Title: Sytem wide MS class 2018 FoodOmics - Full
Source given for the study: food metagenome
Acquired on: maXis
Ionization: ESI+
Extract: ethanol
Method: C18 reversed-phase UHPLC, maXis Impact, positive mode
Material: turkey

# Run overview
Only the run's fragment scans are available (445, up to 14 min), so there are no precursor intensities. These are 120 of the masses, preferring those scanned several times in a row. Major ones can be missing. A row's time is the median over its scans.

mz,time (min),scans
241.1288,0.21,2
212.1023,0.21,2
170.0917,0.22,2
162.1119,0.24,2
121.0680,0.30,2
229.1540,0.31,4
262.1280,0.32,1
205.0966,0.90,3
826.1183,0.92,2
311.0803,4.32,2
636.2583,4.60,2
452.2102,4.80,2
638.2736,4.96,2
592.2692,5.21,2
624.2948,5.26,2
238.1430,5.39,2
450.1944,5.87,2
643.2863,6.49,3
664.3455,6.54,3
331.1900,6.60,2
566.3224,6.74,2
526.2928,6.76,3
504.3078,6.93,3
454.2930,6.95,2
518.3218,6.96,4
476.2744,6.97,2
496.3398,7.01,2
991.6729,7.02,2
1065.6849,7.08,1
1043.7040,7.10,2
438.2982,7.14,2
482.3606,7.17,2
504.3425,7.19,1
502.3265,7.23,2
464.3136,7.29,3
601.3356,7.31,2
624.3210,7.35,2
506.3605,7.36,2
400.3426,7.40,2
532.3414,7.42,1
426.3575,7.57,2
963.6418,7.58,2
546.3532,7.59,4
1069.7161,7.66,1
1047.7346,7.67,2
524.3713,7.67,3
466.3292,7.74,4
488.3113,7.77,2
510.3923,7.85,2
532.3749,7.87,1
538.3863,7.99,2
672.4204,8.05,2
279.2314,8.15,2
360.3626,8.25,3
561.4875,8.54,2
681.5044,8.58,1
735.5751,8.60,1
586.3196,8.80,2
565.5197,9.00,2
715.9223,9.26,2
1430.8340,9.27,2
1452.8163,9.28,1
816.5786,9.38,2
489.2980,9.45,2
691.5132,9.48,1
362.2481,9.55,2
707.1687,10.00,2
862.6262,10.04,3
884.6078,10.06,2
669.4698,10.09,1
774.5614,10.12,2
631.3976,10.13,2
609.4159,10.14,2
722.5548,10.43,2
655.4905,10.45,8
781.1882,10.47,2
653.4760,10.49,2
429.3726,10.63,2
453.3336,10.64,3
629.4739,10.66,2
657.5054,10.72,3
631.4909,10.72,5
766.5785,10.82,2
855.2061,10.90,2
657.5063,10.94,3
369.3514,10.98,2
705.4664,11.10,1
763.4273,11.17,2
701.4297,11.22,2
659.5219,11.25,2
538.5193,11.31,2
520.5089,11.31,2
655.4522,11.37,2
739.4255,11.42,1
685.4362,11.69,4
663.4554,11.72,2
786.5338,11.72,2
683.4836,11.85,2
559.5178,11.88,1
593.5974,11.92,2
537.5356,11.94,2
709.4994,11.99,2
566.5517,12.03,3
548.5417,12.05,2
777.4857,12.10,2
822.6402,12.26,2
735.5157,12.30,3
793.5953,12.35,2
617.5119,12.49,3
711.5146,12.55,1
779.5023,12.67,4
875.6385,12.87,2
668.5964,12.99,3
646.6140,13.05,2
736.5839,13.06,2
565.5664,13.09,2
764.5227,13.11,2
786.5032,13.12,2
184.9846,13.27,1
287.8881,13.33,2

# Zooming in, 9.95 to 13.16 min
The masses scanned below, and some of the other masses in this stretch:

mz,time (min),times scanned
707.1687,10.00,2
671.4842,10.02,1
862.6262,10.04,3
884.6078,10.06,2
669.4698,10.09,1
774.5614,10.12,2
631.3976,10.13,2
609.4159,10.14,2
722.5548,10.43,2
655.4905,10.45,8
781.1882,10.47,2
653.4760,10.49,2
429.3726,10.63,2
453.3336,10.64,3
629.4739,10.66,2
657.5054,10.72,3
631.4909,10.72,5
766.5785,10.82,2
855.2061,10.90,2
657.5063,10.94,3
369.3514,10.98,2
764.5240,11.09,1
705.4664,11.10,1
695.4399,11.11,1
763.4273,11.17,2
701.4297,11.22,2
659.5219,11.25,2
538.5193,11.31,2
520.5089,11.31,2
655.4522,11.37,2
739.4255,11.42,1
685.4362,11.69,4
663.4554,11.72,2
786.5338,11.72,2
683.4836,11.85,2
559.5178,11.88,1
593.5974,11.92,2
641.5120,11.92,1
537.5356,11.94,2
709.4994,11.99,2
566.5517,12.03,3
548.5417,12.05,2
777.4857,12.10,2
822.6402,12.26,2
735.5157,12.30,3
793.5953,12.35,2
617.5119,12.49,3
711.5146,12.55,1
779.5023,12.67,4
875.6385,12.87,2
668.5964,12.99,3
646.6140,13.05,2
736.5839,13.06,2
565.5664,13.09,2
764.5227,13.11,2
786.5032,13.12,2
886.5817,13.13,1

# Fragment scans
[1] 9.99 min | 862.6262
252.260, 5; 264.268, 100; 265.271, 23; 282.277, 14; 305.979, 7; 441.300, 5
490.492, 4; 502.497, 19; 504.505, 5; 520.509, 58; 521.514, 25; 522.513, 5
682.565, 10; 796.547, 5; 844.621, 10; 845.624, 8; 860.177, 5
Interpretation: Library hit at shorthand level: Hex2Cer 18:1;O2/16:0 | C46H87NO13 | [M+H]+. Double-bond positions are not determined. (dihexosylceramide).
Peaks: 264.268 C18H34N+ | 502.497 C34H64NO+ | 520.509 C34H66NO2+

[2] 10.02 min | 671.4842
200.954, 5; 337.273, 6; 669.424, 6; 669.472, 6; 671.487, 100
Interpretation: Ion formula probably C39H68NaO7+.

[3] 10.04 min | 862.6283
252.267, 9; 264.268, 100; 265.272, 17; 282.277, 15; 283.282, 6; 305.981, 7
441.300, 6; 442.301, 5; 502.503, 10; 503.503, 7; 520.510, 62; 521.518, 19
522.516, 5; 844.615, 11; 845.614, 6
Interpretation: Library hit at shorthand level: Hex2Cer 18:1;O2/16:0 | C46H87NO13 | [M+H]+. Double-bond positions are not determined.
Peaks: 252.267 C17H34N+ | 264.268 C18H34N+ | 282.277 C18H36NO+ | 520.510 C34H66NO2+ | 844.615 C46H86NO12+ (H2O lost)

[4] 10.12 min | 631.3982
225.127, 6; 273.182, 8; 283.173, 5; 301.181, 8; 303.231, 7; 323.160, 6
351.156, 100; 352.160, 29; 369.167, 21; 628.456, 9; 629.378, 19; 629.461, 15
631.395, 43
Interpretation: Ion C38H56NaO6+, likely [M+Na]+ of C38H56O6; structure open.
Peaks: 225.127 C16H17O+ | 273.182 C16H26NaO2+ | 303.231 C20H31O2+ | 323.160 C19H24NaO3+ | 631.395 precursor

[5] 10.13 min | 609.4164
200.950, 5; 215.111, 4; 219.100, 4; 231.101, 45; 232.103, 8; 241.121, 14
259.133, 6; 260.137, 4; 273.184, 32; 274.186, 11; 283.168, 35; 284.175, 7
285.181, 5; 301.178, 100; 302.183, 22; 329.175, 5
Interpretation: Appears at about the same time as scan 4, and the two masses fit one molecule, C38H56O6, as [M+Na]+ there and [M+H]+ here. That would make the ion C38H57O6+.
Peaks: 219.100 C13H15O3+ | 231.101 C14H15O3+ | 241.121 C16H17O2+ | 259.133 C16H19O3+ | 273.184 C18H25O2+ | 283.168 C19H23O2+ | 301.178 C19H25O3+ | 329.175 C20H25O4+

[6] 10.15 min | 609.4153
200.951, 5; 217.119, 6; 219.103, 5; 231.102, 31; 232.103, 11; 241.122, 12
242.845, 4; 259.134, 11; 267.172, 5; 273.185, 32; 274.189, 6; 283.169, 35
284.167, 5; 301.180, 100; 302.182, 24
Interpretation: Comes out with scan 4, and the two masses fit one molecule, C38H56O6, as [M+Na]+ there and [M+H]+ here. So this ion is probably C38H57O6+.
Peaks: 231.102 C14H15O3+ | 241.122 C16H17O2+ | 259.134 C16H19O3+ | 267.172 C19H23O+ | 273.185 C18H25O2+ | 283.169 C19H23O2+ | 301.180 C19H25O3+

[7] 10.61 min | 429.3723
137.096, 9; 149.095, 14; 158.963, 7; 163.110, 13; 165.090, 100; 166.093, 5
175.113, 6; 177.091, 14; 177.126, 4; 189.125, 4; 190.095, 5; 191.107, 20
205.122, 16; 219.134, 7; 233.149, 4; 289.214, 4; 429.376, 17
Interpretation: The ion is C29H49O2+.
Peaks: 137.096 C9H13O+ | 149.095 C10H13O+ | 165.090 C10H13O2+ | 177.091 C11H13O2+ | 177.126 C12H17O+ | 191.107 C12H15O2+ | 205.122 C13H17O2+ | 429.376 precursor

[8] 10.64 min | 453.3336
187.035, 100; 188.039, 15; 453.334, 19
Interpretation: Ion formula probably C28H46NaO3+.
Structure candidates for C28H46O3 [M+Na]+, most likely first: Cc1c(O)cc2c(c1C=O)OC(C)(CCCC(C)CCCC(C)CCCC(C)C)CC2 (11%) | Cc1cc(O)c(C=O)c2c1OC(C)(CCCC(C)CCCC(C)CCCC(C)C)CC2 (10%) | CC(=O)c1c(O)ccc2c1OC(C)(CCCC(C)CCCC(C)CCCC(C)C)CC2 (6%) | CC(=O)c1cc2c(cc1O)OC(C)(CCCC(C)CCCC(C)CCCC(C)C)CC2 (4%) | something else (69%)
Peaks: 187.035 C9H8NaO3+ | 453.334 precursor

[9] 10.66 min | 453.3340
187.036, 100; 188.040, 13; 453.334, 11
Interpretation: Ion formula probably C28H46NaO3+.
Structure candidates for C28H46O3 [M+Na]+, most likely first: Cc1c(O)cc2c(c1C=O)OC(C)(CCCC(C)CCCC(C)CCCC(C)C)CC2 (11%) | Cc1cc(O)c(C=O)c2c1OC(C)(CCCC(C)CCCC(C)CCCC(C)C)CC2 (10%) | CC(=O)c1c(O)ccc2c1OC(C)(CCCC(C)CCCC(C)CCCC(C)C)CC2 (6%) | CC(=O)c1cc2c(cc1O)OC(C)(CCCC(C)CCCC(C)CCCC(C)C)CC2 (4%) | something else (69%)
Peaks: 187.036 C9H8NaO3+ | 453.334 precursor

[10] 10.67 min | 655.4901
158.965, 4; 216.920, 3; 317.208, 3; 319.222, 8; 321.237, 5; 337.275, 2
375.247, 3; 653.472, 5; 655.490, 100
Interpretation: Ion formula probably C39H68NaO6+. A better scan would help confirm this.
Peaks: 317.208 C18H30NaO3+ | 319.222 C18H32NaO3+ | 321.237 C18H34NaO3+ | 337.275 C21H37O3+ | 655.490 precursor

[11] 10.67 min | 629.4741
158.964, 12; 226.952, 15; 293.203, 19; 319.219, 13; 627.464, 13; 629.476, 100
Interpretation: Ion formula probably C37H66NaO6+. A better scan would help confirm this.

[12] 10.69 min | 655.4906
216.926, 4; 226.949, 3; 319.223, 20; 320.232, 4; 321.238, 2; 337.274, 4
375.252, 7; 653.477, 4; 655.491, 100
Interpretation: Ion C39H68NaO6+, likely [M+Na]+ of C39H68O6; structure open.
Peaks: 319.223 C18H32NaO3+ | 321.238 C18H34NaO3+ | 337.274 C21H37O3+ | 375.252 C23H35O4+ | 655.491 precursor

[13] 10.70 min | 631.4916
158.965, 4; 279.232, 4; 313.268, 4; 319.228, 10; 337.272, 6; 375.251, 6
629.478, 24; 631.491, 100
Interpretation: The ion is C37H68NaO6+. A better scan would help confirm this.

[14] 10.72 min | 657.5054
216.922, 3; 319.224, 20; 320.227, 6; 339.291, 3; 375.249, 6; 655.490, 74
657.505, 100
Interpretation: The ion is C39H70NaO6+.

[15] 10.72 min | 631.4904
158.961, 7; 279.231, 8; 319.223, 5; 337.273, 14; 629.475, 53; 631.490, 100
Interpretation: The ion is C37H68NaO6+. A better scan would help confirm this.

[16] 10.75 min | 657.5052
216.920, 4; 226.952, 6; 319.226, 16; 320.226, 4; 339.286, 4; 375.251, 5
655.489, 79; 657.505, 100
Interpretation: Ion formula probably C39H70NaO6+.

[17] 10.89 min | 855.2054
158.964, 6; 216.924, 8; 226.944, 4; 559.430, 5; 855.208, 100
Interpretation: Reads as siloxane background ion. A better scan would help confirm this.

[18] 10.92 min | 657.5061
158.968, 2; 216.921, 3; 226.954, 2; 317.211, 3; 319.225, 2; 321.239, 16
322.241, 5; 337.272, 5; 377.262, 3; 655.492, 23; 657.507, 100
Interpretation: The ion is C39H70NaO6+.

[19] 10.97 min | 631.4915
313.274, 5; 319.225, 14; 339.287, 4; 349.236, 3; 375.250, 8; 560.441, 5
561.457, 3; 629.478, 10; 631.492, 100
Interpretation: Ion formula probably C37H68NaO6+.
Peaks: 313.274 C19H37O3+ | 349.236 C21H33O4+ | 375.250 C21H36NaO4+ | 631.492 precursor

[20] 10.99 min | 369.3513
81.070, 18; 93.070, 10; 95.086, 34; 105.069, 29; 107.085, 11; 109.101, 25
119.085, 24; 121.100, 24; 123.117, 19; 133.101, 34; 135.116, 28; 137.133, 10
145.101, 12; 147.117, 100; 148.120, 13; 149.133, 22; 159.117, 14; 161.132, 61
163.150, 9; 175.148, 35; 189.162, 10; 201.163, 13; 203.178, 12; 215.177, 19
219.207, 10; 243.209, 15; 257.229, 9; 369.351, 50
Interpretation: The ion is C27H45+.
Peaks: 81.070 C6H9+ | 93.070 C7H9+ | 95.086 C7H11+ | 105.069 C8H9+ | 107.085 C8H11+ | 109.101 C8H13+ | 119.085 C9H11+ | 121.100 C9H13+ | 123.117 C9H15+ | 133.101 C10H13+ | 135.116 C10H15+ | 145.101 C11H13+ | 147.117 C11H15+ | 149.133 C11H17+ | 159.117 C12H15+ | 161.132 C12H17+ | 175.148 C13H19+ (C14H26 lost) | 201.163 C15H21+ (C12H24 lost) | 243.209 C18H27+ (C9H18 lost) | 369.351 precursor

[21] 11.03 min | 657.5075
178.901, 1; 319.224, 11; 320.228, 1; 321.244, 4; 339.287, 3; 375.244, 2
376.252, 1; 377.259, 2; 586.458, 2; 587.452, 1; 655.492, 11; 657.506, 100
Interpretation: The ion is C39H70NaO6+.

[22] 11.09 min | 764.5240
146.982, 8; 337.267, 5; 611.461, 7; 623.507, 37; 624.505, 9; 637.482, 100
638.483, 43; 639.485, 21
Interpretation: Ion formula probably C43H75NO8P+. Likely class: Glycerophospholipids.

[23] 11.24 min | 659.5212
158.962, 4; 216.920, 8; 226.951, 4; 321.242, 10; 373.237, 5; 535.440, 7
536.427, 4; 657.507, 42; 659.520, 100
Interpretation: The ion is C39H72NaO6+.

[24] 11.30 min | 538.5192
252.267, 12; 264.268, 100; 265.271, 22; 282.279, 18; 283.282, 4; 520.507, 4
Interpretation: [M+H]+ of Cer 18:1;O2/16:0, C34H67NO3 (rule-based lipid annotation). Double-bond positions are not determined.
Peaks: 252.267 C17H34N+ | 264.268 C18H34N+ | 282.279 C18H36NO+ | 520.507 C34H66NO2+ (H2O lost)

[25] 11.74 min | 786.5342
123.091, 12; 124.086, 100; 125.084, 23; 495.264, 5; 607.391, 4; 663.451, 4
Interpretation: Small ions: 124.086 C6H10N3+, 123.091 C7H11N2+.

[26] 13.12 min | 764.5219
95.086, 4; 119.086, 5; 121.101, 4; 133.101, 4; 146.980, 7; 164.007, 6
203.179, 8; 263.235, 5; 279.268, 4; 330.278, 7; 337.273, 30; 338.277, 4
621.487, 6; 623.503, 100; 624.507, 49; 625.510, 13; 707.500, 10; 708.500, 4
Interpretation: The ion is C43H75NO8P+.
Peaks: 95.086 C7H11+ | 119.086 C9H11+ | 121.101 C9H13+ | 133.101 C10H13+ | 203.179 C15H23+ | 263.235 C18H31O+ | 279.268 C19H35O+ | 330.278 C22H36NO+ | 337.273 C21H37O3+ | 623.503 C41H67O4+ (C2H8NO4P lost) | 707.500 C41H72O7P+ (C2H3NO lost)

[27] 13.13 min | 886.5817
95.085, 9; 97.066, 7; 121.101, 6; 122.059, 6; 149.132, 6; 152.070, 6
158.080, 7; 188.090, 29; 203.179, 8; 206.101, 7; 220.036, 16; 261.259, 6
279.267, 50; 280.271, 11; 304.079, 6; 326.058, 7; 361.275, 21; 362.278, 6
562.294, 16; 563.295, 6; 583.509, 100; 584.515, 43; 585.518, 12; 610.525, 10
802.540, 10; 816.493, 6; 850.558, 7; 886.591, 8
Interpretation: [M+H]+ of C47H84NO12P; a weak lead is CCCCCC=CCC=CCC=CCC=CCCCC(=O)OC(COC=CCCCCCCCCCCCCCC)COP(=O)(O)OCCNCC1(O)OCC(O)C(O)C1O or something close to it. Likely class: Glycerophospholipids.
Peaks: 95.085 C7H11+ | 121.101 C9H13+ | 122.059 C7H8NO+ | 149.132 C11H17+ | 152.070 C8H10NO2+ | 158.080 C7H12NO3+ | 188.090 C8H14NO4+ | 203.179 C15H23+ | 206.101 C8H16NO5+ | 220.036 C7H11NO5P+ | 279.267 C19H35O+ | 583.509 C39H67O3+ | 802.540 C46H77NO8P+ | 850.558 C47H81NO10P+ (2 H2O lost)

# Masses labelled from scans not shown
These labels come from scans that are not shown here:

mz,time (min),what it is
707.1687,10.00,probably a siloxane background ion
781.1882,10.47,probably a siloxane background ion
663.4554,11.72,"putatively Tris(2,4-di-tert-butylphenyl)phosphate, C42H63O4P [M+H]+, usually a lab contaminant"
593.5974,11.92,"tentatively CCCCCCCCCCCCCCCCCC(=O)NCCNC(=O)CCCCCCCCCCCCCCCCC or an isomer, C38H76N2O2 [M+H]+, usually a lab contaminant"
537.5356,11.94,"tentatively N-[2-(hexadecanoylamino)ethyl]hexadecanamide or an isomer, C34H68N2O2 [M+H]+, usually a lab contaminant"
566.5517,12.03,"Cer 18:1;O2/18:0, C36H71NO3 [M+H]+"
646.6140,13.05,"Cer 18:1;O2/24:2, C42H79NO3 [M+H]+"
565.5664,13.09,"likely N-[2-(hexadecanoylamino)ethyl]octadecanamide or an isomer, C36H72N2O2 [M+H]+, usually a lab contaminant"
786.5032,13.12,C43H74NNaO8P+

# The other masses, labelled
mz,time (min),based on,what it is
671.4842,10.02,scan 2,tentatively C39H68NaO7+
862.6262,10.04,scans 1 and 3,"putatively Hex2Cer 18:1;O2/16:0, C46H87NO13 [M+H]+"
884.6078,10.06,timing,probably [M+Na]+ of the molecule that gives 862.6262 (putatively Hex2Cer 18:1;O2/16:0)
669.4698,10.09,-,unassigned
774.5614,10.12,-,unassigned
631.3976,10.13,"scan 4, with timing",probably [M+Na]+ of the molecule that gives 609.4159 (C38H56O6)
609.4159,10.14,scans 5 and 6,probably C38H56O6 [M+H]+
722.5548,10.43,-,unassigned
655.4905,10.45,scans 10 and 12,probably C39H68O6 [M+Na]+
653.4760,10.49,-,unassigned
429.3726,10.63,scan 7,C29H49O2+
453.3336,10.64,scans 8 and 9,tentatively C28H46NaO3+
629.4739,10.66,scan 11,tentatively C37H66NaO6+
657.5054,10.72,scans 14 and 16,probably C39H70NaO6+
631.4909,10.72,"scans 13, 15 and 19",probably C37H68NaO6+
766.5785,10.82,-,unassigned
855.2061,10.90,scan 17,probably a siloxane background ion
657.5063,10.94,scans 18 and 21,probably C39H70NaO6+
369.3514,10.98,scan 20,C27H45+
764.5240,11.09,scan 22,tentatively C43H75NO8P+
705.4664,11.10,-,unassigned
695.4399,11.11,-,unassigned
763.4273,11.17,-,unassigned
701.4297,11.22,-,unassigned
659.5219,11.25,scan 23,probably C39H72NaO6+
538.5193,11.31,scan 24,"Cer 18:1;O2/16:0, C34H67NO3 [M+H]+"
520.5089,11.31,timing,probably [M+H-H2O]+ of the molecule that gives 538.5193 (Cer 18:1;O2/16:0)
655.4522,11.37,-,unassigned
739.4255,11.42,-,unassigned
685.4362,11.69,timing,"probably [M+Na]+ of the molecule that gives 663.4554 (putatively Tris(2,4-di-tert-butylphenyl)phosphate), usually a lab contaminant"
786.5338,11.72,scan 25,unassigned
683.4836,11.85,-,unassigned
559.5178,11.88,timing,"probably [M+Na]+ of the molecule that gives 537.5356 (tentatively N-[2-(hexadecanoylamino)ethyl]hexadecanamide or an isomer), usually a lab contaminant"
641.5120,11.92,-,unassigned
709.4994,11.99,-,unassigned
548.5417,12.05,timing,probably [M+H-H2O]+ of the molecule that gives 566.5517 (Cer 18:1;O2/18:0)
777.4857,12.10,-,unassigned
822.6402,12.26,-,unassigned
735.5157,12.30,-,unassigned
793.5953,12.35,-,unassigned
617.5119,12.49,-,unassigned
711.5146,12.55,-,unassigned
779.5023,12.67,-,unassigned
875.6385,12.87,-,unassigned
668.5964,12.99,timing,probably [M+Na]+ of the molecule that gives 646.6140 (Cer 18:1;O2/24:2)
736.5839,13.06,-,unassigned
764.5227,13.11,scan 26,C43H75NO8P+
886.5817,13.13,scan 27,"tentatively CCCCCC=CCC=CCC=CCC=CCCCC(=O)OC(COC=CCCCCCCCCCCCCCC)COP(=O)(O)OCCNCC1(O)OCC(O)C(O)C1O or an isomer, C47H84NO12P [M+H]+"

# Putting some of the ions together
- At 10.04 min, 2 masses probably come from one molecule, putatively Hex2Cer 18:1;O2/16:0 (C46H87NO13): 862.6262 [M+H]+ and 884.6078 [M+Na]+.
- At 10.14 min, 2 masses probably come from one molecule, C38H56O6: 609.4159 [M+H]+ and 631.3976 [M+Na]+.
- At 11.31 min, 2 masses probably come from one molecule, Cer 18:1;O2/16:0 (C34H67NO3): 538.5193 [M+H]+ and 520.5089 [M+H-H2O]+.
- At 11.72 min, 2 masses probably come from one molecule, putatively Tris(2,4-di-tert-butylphenyl)phosphate (C42H63O4P), usually a lab contaminant: 663.4554 [M+H]+ and 685.4362 [M+Na]+.
- At 11.94 min, 2 masses probably come from one molecule, tentatively N-[2-(hexadecanoylamino)ethyl]hexadecanamide or an isomer (C34H68N2O2), usually a lab contaminant: 537.5356 [M+H]+ and 559.5178 [M+Na]+.
- At 12.03 min, 2 masses probably come from one molecule, Cer 18:1;O2/18:0 (C36H71NO3): 566.5517 [M+H]+ and 548.5417 [M+H-H2O]+.
- At 13.05 min, 2 masses probably come from one molecule, Cer 18:1;O2/24:2 (C42H79NO3): 646.6140 [M+H]+ and 668.5964 [M+Na]+.